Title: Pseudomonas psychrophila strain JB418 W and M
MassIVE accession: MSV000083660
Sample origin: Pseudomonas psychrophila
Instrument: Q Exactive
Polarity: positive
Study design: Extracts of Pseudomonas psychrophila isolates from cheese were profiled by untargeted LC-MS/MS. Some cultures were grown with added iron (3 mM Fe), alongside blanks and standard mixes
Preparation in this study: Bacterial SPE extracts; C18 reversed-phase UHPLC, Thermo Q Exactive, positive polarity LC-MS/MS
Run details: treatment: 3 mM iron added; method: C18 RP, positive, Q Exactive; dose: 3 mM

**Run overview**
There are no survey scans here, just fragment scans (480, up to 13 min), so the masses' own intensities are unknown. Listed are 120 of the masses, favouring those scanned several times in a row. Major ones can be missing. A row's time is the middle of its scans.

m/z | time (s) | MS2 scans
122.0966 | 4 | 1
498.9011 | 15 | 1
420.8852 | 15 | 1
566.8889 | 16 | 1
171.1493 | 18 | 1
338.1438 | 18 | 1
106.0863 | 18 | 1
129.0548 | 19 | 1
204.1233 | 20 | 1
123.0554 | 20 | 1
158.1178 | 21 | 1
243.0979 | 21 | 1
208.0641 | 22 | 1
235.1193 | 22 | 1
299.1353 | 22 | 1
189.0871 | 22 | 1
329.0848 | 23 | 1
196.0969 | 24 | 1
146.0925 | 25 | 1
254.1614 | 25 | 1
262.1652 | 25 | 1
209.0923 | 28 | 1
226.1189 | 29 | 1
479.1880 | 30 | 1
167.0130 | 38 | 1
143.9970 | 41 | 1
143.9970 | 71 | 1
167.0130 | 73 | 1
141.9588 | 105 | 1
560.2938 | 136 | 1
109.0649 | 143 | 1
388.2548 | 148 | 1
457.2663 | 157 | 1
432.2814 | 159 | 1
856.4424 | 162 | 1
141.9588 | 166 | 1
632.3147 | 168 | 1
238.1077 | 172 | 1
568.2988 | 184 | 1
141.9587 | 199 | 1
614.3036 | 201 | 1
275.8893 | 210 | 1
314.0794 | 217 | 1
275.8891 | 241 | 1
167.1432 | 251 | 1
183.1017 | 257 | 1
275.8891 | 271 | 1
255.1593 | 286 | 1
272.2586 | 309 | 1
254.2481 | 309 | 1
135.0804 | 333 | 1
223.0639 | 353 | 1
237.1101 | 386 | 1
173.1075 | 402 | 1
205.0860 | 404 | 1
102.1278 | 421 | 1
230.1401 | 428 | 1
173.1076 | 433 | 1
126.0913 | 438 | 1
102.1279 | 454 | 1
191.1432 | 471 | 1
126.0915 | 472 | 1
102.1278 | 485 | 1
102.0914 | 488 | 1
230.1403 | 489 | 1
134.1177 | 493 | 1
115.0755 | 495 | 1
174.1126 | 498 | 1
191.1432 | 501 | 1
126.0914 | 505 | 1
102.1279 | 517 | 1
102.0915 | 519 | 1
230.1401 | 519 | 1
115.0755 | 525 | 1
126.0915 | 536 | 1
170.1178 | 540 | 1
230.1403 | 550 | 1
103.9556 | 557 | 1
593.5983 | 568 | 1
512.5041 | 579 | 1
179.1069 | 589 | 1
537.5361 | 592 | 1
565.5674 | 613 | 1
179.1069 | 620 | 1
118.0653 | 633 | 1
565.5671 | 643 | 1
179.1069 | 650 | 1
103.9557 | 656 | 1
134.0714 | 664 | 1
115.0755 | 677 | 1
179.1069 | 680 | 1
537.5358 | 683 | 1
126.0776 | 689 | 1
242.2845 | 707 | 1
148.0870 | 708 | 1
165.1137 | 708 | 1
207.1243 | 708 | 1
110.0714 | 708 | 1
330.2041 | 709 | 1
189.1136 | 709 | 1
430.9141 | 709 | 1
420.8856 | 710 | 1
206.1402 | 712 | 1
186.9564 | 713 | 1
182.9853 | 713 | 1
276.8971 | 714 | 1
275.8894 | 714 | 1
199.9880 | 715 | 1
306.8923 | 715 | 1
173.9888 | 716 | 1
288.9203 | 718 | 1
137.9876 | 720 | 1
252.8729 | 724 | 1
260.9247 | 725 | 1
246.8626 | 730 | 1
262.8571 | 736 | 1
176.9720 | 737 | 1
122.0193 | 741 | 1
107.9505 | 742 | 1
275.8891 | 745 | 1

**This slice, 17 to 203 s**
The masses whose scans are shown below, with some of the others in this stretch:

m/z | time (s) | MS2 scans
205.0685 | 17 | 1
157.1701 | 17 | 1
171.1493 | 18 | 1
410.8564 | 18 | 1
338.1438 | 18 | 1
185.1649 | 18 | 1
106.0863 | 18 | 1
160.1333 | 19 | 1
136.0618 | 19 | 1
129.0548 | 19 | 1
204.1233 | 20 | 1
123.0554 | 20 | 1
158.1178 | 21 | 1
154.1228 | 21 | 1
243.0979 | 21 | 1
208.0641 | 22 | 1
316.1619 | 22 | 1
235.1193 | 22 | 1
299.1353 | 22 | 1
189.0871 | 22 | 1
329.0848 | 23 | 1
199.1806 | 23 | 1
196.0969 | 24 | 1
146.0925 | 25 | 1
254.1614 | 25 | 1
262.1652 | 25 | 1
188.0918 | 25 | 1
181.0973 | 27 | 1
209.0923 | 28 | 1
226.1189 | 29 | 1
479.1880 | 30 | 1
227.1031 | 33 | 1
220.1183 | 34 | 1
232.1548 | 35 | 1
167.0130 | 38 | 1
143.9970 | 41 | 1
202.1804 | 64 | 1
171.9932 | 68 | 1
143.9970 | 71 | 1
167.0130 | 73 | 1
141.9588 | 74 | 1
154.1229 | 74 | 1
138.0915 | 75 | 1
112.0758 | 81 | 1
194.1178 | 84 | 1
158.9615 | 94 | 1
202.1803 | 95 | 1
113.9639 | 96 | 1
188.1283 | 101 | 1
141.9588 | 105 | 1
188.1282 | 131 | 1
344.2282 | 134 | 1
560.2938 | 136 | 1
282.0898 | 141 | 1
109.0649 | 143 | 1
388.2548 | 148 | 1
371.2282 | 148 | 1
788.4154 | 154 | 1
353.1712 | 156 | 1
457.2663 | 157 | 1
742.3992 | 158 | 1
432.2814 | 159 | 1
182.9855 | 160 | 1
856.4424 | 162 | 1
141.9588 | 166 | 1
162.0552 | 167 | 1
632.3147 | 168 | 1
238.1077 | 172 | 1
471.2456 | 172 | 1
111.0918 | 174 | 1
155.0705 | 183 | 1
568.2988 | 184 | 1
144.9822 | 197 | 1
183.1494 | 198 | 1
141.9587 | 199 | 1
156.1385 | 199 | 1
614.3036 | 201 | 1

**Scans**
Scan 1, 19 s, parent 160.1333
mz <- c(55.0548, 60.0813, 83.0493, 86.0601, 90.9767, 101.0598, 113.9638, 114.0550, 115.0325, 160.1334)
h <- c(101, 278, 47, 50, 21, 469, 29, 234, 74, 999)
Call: Ion formula C8H18NO2+; adduct and structure open. Estimated probability 1.00.
Peaks:
- 55.0548 C4H7+ (loss of C4H11NO2)
- 60.0813 C3H10N+ (loss of C5H8O2)
- 83.0493 C5H7O+
- 86.0601 C4H8NO+ (loss of C4H10O)
- 101.0598 C5H9O2+ (loss of C3H9N)
- 160.1334 precursor

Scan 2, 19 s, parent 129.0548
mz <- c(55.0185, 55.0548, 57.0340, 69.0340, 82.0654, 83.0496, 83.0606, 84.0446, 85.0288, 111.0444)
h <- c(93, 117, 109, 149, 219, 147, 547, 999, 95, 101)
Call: Ion formula probably C6H9O3+. Much of the strong signal is not assigned to this ion.

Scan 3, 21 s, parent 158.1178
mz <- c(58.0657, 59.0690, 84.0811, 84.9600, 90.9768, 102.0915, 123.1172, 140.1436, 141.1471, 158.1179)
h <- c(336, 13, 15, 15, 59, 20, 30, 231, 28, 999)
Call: Ion formula C8H16NO2+; adduct and structure open. Estimated probability 0.99.
Peaks:
- 58.0657 C3H8N+ (loss of C5H8O2)
- 84.0811 C5H10N+ (loss of C3H6O2)
- 102.0915 C5H12NO+ (loss of C3H4O)
- 158.1179 precursor
Chance of each structure:
- methyl (2S)-1,1-dimethylpyrrolidin-1-ium-2-carboxylate, COC(=O)C1CCC[N+]1(C)C as [M]+: 0.21
- N-(3-hydroxypropyl)-3-methylbut-2-enamide, CC(C)=CC(=O)NCCCO as [M+H]+: 0.04
- N-(3-hydroxypropyl)-2-methylbut-2-enamide, CC=C(C)C(=O)NCCCO as [M+H]+: 0.04
- something else: 0.71

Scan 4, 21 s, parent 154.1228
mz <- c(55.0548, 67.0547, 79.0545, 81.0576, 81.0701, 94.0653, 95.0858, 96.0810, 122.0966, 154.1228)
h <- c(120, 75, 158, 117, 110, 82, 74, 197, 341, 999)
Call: Ion formula C9H16NO+; adduct and structure open. Estimated probability 0.99.
Peaks:
- 55.0548 C4H7+ (loss of C5H9NO)
- 67.0547 C5H7+ (loss of C4H9NO)
- 79.0545 C6H7+ (loss of C3H9NO)
- 81.0701 C6H9+ (loss of C3H7NO)
- 94.0653 C6H8N+ (loss of C3H8O)
- 95.0858 C7H11+ (loss of C2H5NO)
- 96.0810 C6H10N+ (loss of C3H6O)
- 122.0966 C8H12N+ (loss of CH4O)
- 154.1228 precursor

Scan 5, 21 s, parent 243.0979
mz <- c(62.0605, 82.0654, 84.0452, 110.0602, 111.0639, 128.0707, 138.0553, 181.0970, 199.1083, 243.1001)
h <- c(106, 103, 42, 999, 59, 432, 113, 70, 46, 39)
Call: Ion formula C10H15N2O5+; adduct and structure open. Estimated probability 0.99.
Peaks:
- 62.0605 C2H8NO+ (loss of C8H7NO4)
- 82.0654 C5H8N+ (loss of C5H7NO5)
- 84.0452 C4H6NO+ (loss of C6H9NO4)
- 110.0602 C6H8NO+ (loss of C4H7NO4)
- 128.0707 C6H10NO2+ (loss of C4H5NO3)
- 138.0553 C7H8NO2+ (loss of C3H7NO3)
- 181.0970 C9H13N2O2+ (loss of CH2O3)
- 199.1083 C9H15N2O3+ (loss of CO2)
- 243.1001 precursor

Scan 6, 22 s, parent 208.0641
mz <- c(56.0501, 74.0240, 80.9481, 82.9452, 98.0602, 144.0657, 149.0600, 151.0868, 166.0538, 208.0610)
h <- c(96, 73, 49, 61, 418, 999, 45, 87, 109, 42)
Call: Ion C7H14NO4S+, likely [M+H]+ of C7H13NO4S; structure open. Estimated probability 0.97.
Peaks:
- 56.0501 C3H6N+ (loss of C4H8O4S)
- 74.0240 C2H4NO2+ (loss of C5H10O2S)
- 98.0602 C5H8NO+ (loss of C2H6O3S)
- 144.0657 C6H10NO3+ (loss of CH4OS)
- 166.0538 C5H12NO3S+ (loss of C2H2O)
Chance of each structure for C7H13NO4S [M+H]+:
- N-Acetylmethionine sulfoxide, CC(=O)NC(CCS(C)=O)C(=O)O: 0.50
- something else: 0.50

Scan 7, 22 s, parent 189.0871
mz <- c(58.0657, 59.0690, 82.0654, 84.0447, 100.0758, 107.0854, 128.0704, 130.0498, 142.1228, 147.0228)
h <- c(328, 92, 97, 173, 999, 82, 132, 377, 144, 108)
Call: Ion C7H13N2O4+, likely [M+H]+ of C7H12N2O4; structure open. Estimated probability 0.95.
Peaks:
- 58.0657 C3H8N+ (loss of C4H5NO4)
- 82.0654 C5H8N+ (loss of C2H5NO4)
- 84.0447 C4H6NO+ (loss of C3H7NO3)
- 100.0758 C5H10NO+ (loss of C2H3NO3)
- 128.0704 C6H10NO2+ (loss of CH3NO2)
- 130.0498 C5H8NO3+ (loss of C2H5NO)

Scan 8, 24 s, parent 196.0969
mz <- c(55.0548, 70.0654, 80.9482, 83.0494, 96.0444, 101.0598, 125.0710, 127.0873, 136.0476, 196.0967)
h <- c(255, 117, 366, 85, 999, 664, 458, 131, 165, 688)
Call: Ion C10H14NO3+, likely [M+H]+ of C10H13NO3; structure open. Estimated probability 0.91.
Peaks:
- 55.0548 C4H7+ (loss of C6H7NO3)
- 70.0654 C4H8N+ (loss of C6H6O3)
- 83.0494 C5H7O+ (loss of C5H7NO2)
- 96.0444 C5H6NO+ (loss of C5H8O2)
- 101.0598 C5H9O2+ (loss of C5H5NO)
- 196.0967 precursor

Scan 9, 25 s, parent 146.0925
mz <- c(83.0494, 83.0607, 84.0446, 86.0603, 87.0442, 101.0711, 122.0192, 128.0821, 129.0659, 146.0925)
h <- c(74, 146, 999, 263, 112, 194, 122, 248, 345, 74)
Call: Ion formula C5H12N3O2+; adduct and structure open. Estimated probability 1.00.
Peaks:
- 83.0607 C4H7N2+ (loss of CH5NO2)
- 84.0446 C4H6NO+ (loss of CH6N2O)
- 86.0603 C4H8NO+ (loss of CH4N2O)
- 87.0442 C4H7O2+ (loss of CH5N3)
- 101.0711 C4H9N2O+ (loss of CH3NO)
- 128.0821 C5H10N3O+ (loss of H2O)
- 129.0659 C5H9N2O2+ (loss of NH3)
- 146.0925 precursor

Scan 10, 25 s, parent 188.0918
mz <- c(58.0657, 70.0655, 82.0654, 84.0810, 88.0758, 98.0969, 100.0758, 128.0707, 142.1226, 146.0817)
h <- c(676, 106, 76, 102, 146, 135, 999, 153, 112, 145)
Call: Ion C8H14NO4+, likely [M+H]+ of C8H13NO4; structure open. Estimated probability 0.94.
Peaks:
- 58.0657 C3H8N+ (loss of C5H6O4)
- 70.0655 C4H8N+ (loss of C4H6O4)
- 82.0654 C5H8N+ (loss of C3H6O4)
- 84.0810 C5H10N+ (loss of C3H4O4)
- 88.0758 C4H10NO+ (loss of C4H4O3)
- 98.0969 C6H12N+ (loss of C2H2O4)
- 100.0758 C5H10NO+ (loss of C3H4O3)
- 128.0707 C6H10NO2+ (loss of C2H4O2)
- 146.0817 C6H12NO3+ (loss of C2H2O)

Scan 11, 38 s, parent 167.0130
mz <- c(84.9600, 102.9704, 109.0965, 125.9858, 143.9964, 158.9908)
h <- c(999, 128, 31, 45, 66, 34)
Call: Likely inorganic or metal-containing ion. Estimated probability 0.80.

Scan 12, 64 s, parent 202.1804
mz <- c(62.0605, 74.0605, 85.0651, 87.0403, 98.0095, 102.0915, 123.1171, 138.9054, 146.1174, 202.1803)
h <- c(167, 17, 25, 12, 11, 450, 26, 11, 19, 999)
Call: [M+H]+ of C11H23NO2; a weak lead is 4-Hydroxy-1-(2-hydroxyethyl)-2,2,6,6-tetramethylpiperidine, CC1(C)CC(O)CC(C)(C)N1CCO or something close to it. Estimated probability 0.53.
Peaks:
- 62.0605 C2H8NO+ (loss of C9H16O)
- 85.0651 C5H9O+ (loss of C6H15NO)
- 102.0915 C5H12NO+ (loss of C6H12O)
- 123.1171 C9H15+
- 146.1174 C7H16NO2+ (loss of C4H8)
- 202.1803 precursor
Chance of each structure for C11H23NO2 [M+H]+:
- 4-Hydroxy-1-(2-hydroxyethyl)-2,2,6,6-tetramethylpiperidine, CC1(C)CC(O)CC(C)(C)N1CCO: 0.39
- 1-(2-hydroxyethyl)-2,2,5,6-tetramethylpiperidin-4-ol, CC1C(O)CC(C)(C)N(CCO)C1C: 0.04
- 1-(2-hydroxyethyl)-2,2,5,5-tetramethylpiperidin-4-ol, CC1(C)CN(CCO)C(C)(C)CC1O: 0.04
- something else: 0.53

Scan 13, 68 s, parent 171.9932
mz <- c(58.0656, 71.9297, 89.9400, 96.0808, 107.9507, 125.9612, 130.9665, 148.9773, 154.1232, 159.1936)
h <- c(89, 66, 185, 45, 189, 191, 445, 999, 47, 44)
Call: Likely inorganic or metal-containing ion. Estimated probability 0.80.

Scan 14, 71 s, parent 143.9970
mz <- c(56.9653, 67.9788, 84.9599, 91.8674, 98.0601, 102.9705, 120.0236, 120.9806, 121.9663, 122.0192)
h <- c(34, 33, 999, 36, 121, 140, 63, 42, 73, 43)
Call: Likely inorganic or metal-containing ion. Estimated probability 0.80.

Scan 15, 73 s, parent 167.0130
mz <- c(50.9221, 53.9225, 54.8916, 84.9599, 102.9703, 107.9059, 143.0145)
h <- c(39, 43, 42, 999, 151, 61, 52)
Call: Likely inorganic or metal-containing ion. Estimated probability 0.65.

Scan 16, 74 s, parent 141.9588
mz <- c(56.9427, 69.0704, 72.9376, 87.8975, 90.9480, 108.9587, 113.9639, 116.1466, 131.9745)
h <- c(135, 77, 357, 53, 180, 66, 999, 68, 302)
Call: Likely inorganic or metal-containing ion. Estimated probability 0.80.

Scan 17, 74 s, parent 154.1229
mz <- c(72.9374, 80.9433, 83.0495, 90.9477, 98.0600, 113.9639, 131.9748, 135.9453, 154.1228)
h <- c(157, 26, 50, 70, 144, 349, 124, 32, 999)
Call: Ion C9H16NO+, likely [M+H]+ of C9H15NO; structure open.

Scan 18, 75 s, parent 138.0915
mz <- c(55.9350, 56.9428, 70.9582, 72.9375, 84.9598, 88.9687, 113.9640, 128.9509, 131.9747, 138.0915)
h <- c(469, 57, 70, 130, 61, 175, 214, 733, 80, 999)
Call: Likely inorganic or metal-containing ion. Estimated probability 0.80.

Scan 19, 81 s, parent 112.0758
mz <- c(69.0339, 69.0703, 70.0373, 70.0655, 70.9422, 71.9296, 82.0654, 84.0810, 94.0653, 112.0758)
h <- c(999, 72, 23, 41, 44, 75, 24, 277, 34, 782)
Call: Ion formula C6H10NO+; adduct and structure open. Estimated probability 1.00.
Peaks:
- 69.0339 C4H5O+ (loss of C2H5N)
- 69.0703 C5H9+ (loss of HNCO)
- 70.0655 C4H8N+ (loss of C2H2O)
- 84.0810 C5H10N+ (loss of CO)
- 112.0758 precursor

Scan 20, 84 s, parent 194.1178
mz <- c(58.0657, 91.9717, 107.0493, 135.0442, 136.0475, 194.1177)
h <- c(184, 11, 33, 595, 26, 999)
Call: Tentatively (4-carboxyphenyl)methyl-trimethylazanium, C[N+](C)(C)Cc1ccc(C(=O)O)cc1 (C11H16NO2, [M]+). Estimated probability 0.58.
Peaks:
- 58.0657 C3H8N+ (loss of C8H8O2)
- 107.0493 C7H7O+ (loss of C4H9NO)
- 135.0442 C8H7O2+ (loss of C3H9N)
- 194.1177 precursor
Chance of each structure for C11H16NO2 [M]+:
- (4-carboxyphenyl)methyl-trimethylazanium, C[N+](C)(C)Cc1ccc(C(=O)O)cc1: 0.58
- (3-carboxyphenyl)methyl-trimethylazanium, C[N+](C)(C)Cc1cccc(C(=O)O)c1: 0.06
- something else: 0.36

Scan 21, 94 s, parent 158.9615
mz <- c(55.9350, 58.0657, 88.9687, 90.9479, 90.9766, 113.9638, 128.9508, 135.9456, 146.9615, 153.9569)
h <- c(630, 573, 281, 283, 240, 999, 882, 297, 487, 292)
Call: Likely salt cluster ion. Estimated probability 0.80.

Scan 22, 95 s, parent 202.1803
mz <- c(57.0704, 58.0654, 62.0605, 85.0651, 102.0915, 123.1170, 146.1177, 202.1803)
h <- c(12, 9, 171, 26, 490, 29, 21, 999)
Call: [M+H]+ of C11H23NO2; a weak lead is 4-Hydroxy-1-(2-hydroxyethyl)-2,2,6,6-tetramethylpiperidine, CC1(C)CC(O)CC(C)(C)N1CCO or something close to it. Estimated probability 0.53. Class: Piperidines.
Peaks:
- 62.0605 C2H8NO+ (loss of C9H16O)
- 85.0651 C5H9O+ (loss of C6H15NO)
- 102.0915 C5H12NO+ (loss of C6H12O)
- 123.1170 C9H15+
- 146.1177 C7H16NO2+ (loss of C4H8)
- 202.1803 precursor
Chance of each structure for C11H23NO2 [M+H]+:
- 4-Hydroxy-1-(2-hydroxyethyl)-2,2,6,6-tetramethylpiperidine, CC1(C)CC(O)CC(C)(C)N1CCO: 0.39
- 1-(2-hydroxyethyl)-2,2,5,6-tetramethylpiperidin-4-ol, CC1C(O)CC(C)(C)N(CCO)C1C: 0.04
- 1-(2-hydroxyethyl)-2,2,5,5-tetramethylpiperidin-4-ol, CC1(C)CN(CCO)C(C)(C)CC1O: 0.04
- something else: 0.53

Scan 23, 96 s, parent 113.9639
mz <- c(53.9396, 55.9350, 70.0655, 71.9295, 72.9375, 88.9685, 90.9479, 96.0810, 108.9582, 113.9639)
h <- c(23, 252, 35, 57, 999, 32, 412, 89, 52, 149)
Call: Likely inorganic or metal-containing ion. Estimated probability 0.80.

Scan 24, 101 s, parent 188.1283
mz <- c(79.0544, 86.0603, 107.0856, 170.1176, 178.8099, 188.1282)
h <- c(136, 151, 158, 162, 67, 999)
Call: Ion C9H18NO3+, likely [M+H]+ of C9H17NO3; structure open. Estimated probability 0.88.
Peaks:
- 79.0544 C6H7+
- 86.0603 C4H8NO+ (loss of C5H10O2)
- 107.0856 C8H11+
- 170.1176 C9H16NO2+ (loss of H2O)
- 188.1282 precursor
Chance of each structure for C9H17NO3 [M+H]+:
- 8-amino-7-oxononanoic acid, CC(N)C(=O)CCCCCC(=O)O: 0.27
- something else: 0.73

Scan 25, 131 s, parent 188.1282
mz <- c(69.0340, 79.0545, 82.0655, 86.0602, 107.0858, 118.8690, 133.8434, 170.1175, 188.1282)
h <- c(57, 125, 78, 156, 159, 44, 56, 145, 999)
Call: Ion formula C9H18NO3+; adduct and structure open. Estimated probability 1.00.
Peaks:
- 69.0340 C4H5O+ (loss of C5H13NO2)
- 79.0545 C6H7+
- 82.0655 C5H8N+ (loss of C4H10O3)
- 86.0602 C4H8NO+ (loss of C5H10O2)
- 107.0858 C8H11+
- 170.1175 C9H16NO2+ (loss of H2O)
- 188.1282 precursor

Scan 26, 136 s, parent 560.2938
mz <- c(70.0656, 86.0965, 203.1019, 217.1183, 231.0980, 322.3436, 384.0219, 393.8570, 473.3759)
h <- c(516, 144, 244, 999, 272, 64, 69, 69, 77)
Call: Ion C24H42N5O10+, likely [M+H]+ of C24H41N5O10; structure open. Estimated probability 0.95.
Peaks:
- 70.0656 C4H8N+
- 86.0965 C5H12N+
- 217.1183 C9H17N2O4+
- 231.0980 C9H15N2O5+
Chance of each structure for C24H41N5O10 [M+H]+:
- CCC(C)C(NC(=O)C(CCC(=O)O)NC(=O)C(N)C(C)O)C(=O)N1CCCC1C(=O)NC(C(=O)O)C(C)O (in silico): 0.20
- something else: 0.80

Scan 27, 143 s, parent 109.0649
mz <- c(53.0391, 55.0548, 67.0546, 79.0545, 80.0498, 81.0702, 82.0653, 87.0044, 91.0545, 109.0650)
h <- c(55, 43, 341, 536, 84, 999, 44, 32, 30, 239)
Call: Ion formula C7H9O+; adduct and structure open. Estimated probability 1.00.
Peaks:
- 53.0391 C4H5+ (loss of C3H4O)
- 55.0548 C4H7+ (loss of C3H2O)
- 67.0546 C5H7+ (loss of C2H2O)
- 79.0545 C6H7+ (loss of CH2O)
- 81.0702 C6H9+ (loss of CO)
- 109.0650 precursor

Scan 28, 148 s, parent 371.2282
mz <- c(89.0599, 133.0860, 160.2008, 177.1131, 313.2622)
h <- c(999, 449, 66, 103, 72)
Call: Octaethylene glycol, OCCOCCOCCOCCOCCOCCOCCOCCO; C16H34O9, [M+H]+. No standard was run. Estimated probability 0.91.
Peaks:
- 89.0599 C4H9O2+
- 133.0860 C6H13O3+
- 177.1131 C8H17O4+ (loss of C8H18O5)
Chance of each structure for C16H34O9 [M+H]+:
- Octaethylene glycol, OCCOCCOCCOCCOCCOCCOCCOCCO: 0.91
- something else: 0.09

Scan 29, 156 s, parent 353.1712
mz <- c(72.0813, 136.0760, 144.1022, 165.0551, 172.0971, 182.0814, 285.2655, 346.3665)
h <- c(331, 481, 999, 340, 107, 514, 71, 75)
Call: Ion C17H25N2O6+, likely [M+H]+ of C17H24N2O6; structure open. Estimated probability 1.00.
Peaks:
- 72.0813 C4H10N+
- 136.0760 C8H10NO+
- 144.1022 C7H14NO2+
- 165.0551 C9H9O3+ (loss of C8H16N2O3)
- 172.0971 C8H14NO3+ (loss of C9H11NO3)
- 182.0814 C9H12NO3+ (loss of C8H13NO3)
Chance of each structure for C17H24N2O6 [M+H]+:
- CC(O)C(=O)NC(C(=O)NC(Cc1ccc(O)cc1)C(=O)O)C(C)C (in silico): 0.16
- something else: 0.84

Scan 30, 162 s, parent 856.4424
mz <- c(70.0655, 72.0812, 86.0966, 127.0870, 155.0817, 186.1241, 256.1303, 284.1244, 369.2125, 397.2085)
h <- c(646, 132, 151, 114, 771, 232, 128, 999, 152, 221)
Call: Ion C37H62N9O14+, likely [M+H]+ of C37H61N9O14; structure open. Estimated probability 0.97.
Peaks:
- 70.0655 C4H8N+
- 72.0812 C4H10N+
- 86.0966 C5H12N+
- 127.0870 C6H11N2O+
- 155.0817 C7H11N2O2+
- 186.1241 C8H16N3O2+
- 284.1244 C12H18N3O5+
- 369.2125 C16H33O9+

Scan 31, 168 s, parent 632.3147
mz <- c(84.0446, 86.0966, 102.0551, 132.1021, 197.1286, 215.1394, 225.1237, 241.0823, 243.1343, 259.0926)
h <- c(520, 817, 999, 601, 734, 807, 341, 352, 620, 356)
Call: Ion C27H46N5O12+, likely [M+H]+ of C27H45N5O12; structure open. Estimated probability 0.98.
Peaks:
- 84.0446 C4H6NO+
- 86.0966 C5H12N+
- 102.0551 C4H8NO2+
- 132.1021 C6H14NO2+
- 197.1286 C10H17N2O2+
- 215.1394 C10H19N2O3+
- 225.1237 C11H17N2O3+
- 241.0823 C10H13N2O5+
- 243.1343 C11H19N2O4+
- 259.0926 C10H15N2O6+

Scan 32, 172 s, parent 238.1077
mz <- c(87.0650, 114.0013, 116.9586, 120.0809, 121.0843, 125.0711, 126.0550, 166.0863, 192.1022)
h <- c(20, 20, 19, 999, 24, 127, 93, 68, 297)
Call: Tentatively N-lactoyl-phenylalanine, CC(O)C(=O)NC(Cc1ccccc1)C(=O)O (C12H15NO4, [M+H]+). Estimated probability 0.58. Class: Carboxylic acids and derivatives.
Peaks:
- 120.0809 C8H10N+ (loss of C4H6O4)
- 126.0550 C6H8NO2+ (loss of C6H8O2)
- 166.0863 C9H12NO2+ (loss of C3H4O2)
- 192.1022 C11H14NO2+ (loss of CH2O2)
Chance of each structure for C12H15NO4 [M+H]+:
- N-lactoyl-phenylalanine, CC(O)C(=O)NC(Cc1ccccc1)C(=O)O: 0.58
- 3-hydroxypropionyl phenylalanine, O=C(CCO)NC(Cc1ccccc1)C(=O)O: 0.07
- something else: 0.35

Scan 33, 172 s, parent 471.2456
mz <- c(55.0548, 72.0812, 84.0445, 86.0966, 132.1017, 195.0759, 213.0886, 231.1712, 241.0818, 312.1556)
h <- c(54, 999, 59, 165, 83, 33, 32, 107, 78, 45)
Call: Ion formula C21H35N4O8+; adduct and structure open. Estimated probability 1.00.
Peaks:
- 55.0548 C4H7+
- 72.0812 C4H10N+
- 84.0445 C4H6NO+
- 86.0966 C5H12N+
- 132.1017 C6H14NO2+
- 231.1712 C11H23N2O3+
- 241.0818 C10H13N2O5+
- 312.1556 C14H22N3O5+ (loss of C7H13NO3)

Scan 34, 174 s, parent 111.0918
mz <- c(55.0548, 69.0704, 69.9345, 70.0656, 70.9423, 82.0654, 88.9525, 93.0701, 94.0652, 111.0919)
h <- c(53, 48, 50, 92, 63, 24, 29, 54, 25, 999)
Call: Ion formula C6H11N2+; adduct and structure open. Estimated probability 0.99.
Peaks:
- 55.0548 C4H7+ (loss of C2H4N2)
- 69.0704 C5H9+ (loss of CH2N2)
- 70.0656 C4H8N+ (loss of C2H3N)
- 82.0654 C5H8N+ (loss of CH3N)
- 94.0652 C6H8N+ (loss of NH3)
- 111.0919 precursor

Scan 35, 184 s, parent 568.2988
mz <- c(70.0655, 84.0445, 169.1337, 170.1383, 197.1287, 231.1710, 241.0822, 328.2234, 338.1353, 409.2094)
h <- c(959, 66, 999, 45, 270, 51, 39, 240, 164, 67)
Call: Ion C26H42N5O9+, likely [M+H]+ of C26H41N5O9; structure open. Estimated probability 0.99. Class: Polypeptides.
Peaks:
- 70.0655 C4H8N+
- 84.0445 C4H6NO+
- 169.1337 C9H17N2O+
- 197.1287 C10H17N2O2+
- 231.1710 C11H23N2O3+
- 328.2234 C16H30N3O4+
- 338.1353 C15H20N3O6+
- 409.2094 C19H29N4O6+ (loss of C7H13NO3)
Chance of each structure for C26H41N5O9 [M+H]+:
- CC(C)CC(NC(=O)C(NC(=O)C1CCCN1C(=O)C(CCC(=O)O)NC(=O)C1CCC(=O)N1)C(C)C)C(=O)O (in silico): 0.12
- something else: 0.88

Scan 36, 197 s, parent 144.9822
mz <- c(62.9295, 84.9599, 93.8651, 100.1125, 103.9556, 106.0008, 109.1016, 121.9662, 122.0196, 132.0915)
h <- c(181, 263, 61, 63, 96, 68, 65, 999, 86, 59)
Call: Likely inorganic or metal-containing ion. Estimated probability 0.80.

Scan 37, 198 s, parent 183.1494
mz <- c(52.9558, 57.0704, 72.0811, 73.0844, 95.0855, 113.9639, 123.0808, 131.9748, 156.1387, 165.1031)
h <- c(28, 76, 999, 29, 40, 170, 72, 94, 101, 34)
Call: Ion C10H19N2O+, likely [M+H]+ of C10H18N2O; structure open. Estimated probability 0.95.
Peaks:
- 57.0704 C4H9+ (loss of C6H10N2O)
- 72.0811 C4H10N+ (loss of C6H9NO)
- 123.0808 C8H11O+ (loss of C2H8N2)
- 156.1387 C9H18NO+ (loss of HCN)

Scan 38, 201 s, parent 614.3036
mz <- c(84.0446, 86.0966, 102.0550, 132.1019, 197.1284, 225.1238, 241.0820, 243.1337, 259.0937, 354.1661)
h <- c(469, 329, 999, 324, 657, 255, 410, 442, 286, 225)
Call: Ion C27H44N5O11+, likely [M+H]+ of C27H43N5O11; structure open. Estimated probability 0.96.
Peaks:
- 84.0446 C4H6NO+
- 86.0966 C5H12N+
- 102.0550 C4H8NO2+
- 132.1019 C6H14NO2+
- 197.1284 C10H17N2O2+
- 225.1238 C11H17N2O3+
- 241.0820 C10H13N2O5+
- 243.1337 C11H19N2O4+
- 259.0937 C10H15N2O6+
- 354.1661 C16H24N3O6+
Chance of each structure for C27H43N5O11 [M+H]+:
- CC(C)CC(NC(=O)C(CCC(=O)O)NC(=O)C(CCC(=O)O)NC(=O)C(CC(C)C)NC(=O)C1CCC(=O)N1)C(=O)O (in silico): 0.11
- CCC(C)C(NC(=O)C(CCC(=O)O)NC(=O)C(CCC(=O)O)NC(=O)C(NC(=O)C1CCC(=O)N1)C(C)CC)C(=O)O (in silico): 0.05
- something else: 0.84

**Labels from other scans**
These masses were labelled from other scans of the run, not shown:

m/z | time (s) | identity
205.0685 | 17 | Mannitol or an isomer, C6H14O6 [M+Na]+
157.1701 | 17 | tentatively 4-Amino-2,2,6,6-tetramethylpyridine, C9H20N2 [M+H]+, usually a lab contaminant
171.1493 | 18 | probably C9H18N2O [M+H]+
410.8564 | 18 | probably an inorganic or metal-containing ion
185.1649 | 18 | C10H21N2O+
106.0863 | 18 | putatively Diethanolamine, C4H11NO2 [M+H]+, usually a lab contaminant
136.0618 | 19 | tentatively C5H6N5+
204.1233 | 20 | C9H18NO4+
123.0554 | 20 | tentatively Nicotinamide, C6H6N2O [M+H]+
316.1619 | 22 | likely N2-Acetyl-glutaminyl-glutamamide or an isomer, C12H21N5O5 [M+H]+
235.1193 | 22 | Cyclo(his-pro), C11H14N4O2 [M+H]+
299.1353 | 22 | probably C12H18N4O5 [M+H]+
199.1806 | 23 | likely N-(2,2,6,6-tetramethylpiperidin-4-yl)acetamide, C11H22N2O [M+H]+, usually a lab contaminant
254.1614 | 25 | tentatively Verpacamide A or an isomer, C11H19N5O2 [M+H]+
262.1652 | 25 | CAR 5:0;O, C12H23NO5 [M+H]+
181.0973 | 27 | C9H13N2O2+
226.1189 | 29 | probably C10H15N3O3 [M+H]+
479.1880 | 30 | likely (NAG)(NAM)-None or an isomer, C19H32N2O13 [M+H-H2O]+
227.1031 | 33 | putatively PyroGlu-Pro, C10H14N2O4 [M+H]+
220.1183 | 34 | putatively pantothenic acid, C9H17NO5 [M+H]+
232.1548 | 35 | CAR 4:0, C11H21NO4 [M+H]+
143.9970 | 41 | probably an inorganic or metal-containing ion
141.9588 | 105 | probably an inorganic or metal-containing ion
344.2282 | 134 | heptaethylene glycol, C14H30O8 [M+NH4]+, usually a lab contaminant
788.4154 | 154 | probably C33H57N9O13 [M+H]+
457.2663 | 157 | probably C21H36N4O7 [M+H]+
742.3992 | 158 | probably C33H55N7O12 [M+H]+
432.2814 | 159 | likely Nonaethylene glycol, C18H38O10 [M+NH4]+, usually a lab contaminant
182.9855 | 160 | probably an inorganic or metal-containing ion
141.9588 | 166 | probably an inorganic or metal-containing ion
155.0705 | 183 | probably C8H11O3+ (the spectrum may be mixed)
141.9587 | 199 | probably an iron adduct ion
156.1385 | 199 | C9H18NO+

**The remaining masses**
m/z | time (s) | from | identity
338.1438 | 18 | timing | probably [M+Na]+ of the molecule that gives 316.1619 (likely N2-Acetyl-glutaminyl-glutamamide or an isomer)
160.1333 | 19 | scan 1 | C8H18NO2+
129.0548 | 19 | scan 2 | tentatively C6H9O3+ (the spectrum may be mixed)
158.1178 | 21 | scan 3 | C8H16NO2+
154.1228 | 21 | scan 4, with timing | probably [M+H-NH3]+ of the molecule that gives 171.1493 (C9H18N2O)
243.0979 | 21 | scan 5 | C10H15N2O5+
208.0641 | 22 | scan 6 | probably C7H13NO4S [M+H]+
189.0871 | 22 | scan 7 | probably C7H12N2O4 [M+H]+
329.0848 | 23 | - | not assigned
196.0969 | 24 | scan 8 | probably C10H13NO3 [M+H]+
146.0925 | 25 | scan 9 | C5H12N3O2+
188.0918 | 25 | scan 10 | probably C8H13NO4 [M+H]+
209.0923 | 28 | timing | probably [M+H-NH3]+ of the molecule that gives 226.1189 (C10H15N3O3)
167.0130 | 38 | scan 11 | probably an inorganic or metal-containing ion
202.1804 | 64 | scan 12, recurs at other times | tentatively 4-Hydroxy-1-(2-hydroxyethyl)-2,2,6,6-tetramethylpiperidine or an isomer, C11H23NO2 [M+H]+, usually a lab contaminant (perhaps background, or a peak's tail)
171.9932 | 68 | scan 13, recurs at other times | probably an inorganic or metal-containing ion (perhaps background, or a peak's tail)
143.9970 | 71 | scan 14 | probably an inorganic or metal-containing ion
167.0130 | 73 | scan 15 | probably an inorganic or metal-containing ion
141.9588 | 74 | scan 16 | probably an inorganic or metal-containing ion
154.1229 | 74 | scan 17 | probably C9H15NO [M+H]+
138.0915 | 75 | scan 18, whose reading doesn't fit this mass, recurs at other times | not assigned (perhaps background, or a peak's tail)
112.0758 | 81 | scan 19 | C6H10NO+
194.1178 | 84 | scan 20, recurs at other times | tentatively (4-carboxyphenyl)methyl-trimethylazanium, C11H16NO2 [M]+, usually a lab contaminant (perhaps background, or a peak's tail)
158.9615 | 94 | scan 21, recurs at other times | probably a salt cluster ion (perhaps background, or a peak's tail)
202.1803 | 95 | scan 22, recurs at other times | tentatively 4-Hydroxy-1-(2-hydroxyethyl)-2,2,6,6-tetramethylpiperidine or an isomer, C11H23NO2 [M+H]+, usually a lab contaminant (perhaps background, or a peak's tail)
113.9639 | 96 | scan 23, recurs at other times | probably an inorganic or metal-containing ion (perhaps background, or a peak's tail)
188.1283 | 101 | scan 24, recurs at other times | probably C9H17NO3 [M+H]+ (perhaps background, or a peak's tail)
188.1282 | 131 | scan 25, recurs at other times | C9H18NO3+ (perhaps background, or a peak's tail)
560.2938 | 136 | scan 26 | probably C24H41N5O10 [M+H]+
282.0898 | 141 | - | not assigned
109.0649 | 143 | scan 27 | C7H9O+
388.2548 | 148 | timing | probably [M+NH4]+ of the molecule that gives 371.2282 (Octaethylene glycol), usually a lab contaminant
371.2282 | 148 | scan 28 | Octaethylene glycol, C16H34O9 [M+H]+, usually a lab contaminant
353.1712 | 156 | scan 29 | probably C17H24N2O6 [M+H]+
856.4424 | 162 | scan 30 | probably C37H61N9O14 [M+H]+
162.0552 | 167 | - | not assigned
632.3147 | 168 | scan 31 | probably C27H45N5O12 [M+H]+
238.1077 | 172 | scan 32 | tentatively N-lactoyl-phenylalanine, C12H15NO4 [M+H]+
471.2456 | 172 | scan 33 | C21H35N4O8+
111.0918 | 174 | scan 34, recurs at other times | C6H11N2+ (perhaps background, or a peak's tail)
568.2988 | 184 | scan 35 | probably C26H41N5O9 [M+H]+
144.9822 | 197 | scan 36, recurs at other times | probably an inorganic or metal-containing ion (perhaps background, or a peak's tail)
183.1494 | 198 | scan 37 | probably C10H18N2O [M+H]+
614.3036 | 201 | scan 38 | probably C27H43N5O11 [M+H]+

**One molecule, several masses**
- At 18 s, 2 masses probably come from one molecule, C9H18N2O: 171.1493 [M+H]+ and 154.1228 [M+H-NH3]+.
- At 22 s, 2 masses probably come from one molecule, likely N2-Acetyl-glutaminyl-glutamamide or an isomer (C12H21N5O5): 316.1619 [M+H]+ and 338.1438 [M+Na]+.
- At 29 s, 2 masses probably come from one molecule, C10H15N3O3: 226.1189 [M+H]+ and 209.0923 [M+H-NH3]+.
- At 148 s, 2 masses probably come from one molecule, Octaethylene glycol (C16H34O9), usually a lab contaminant: 371.2282 [M+H]+ and 388.2548 [M+NH4]+.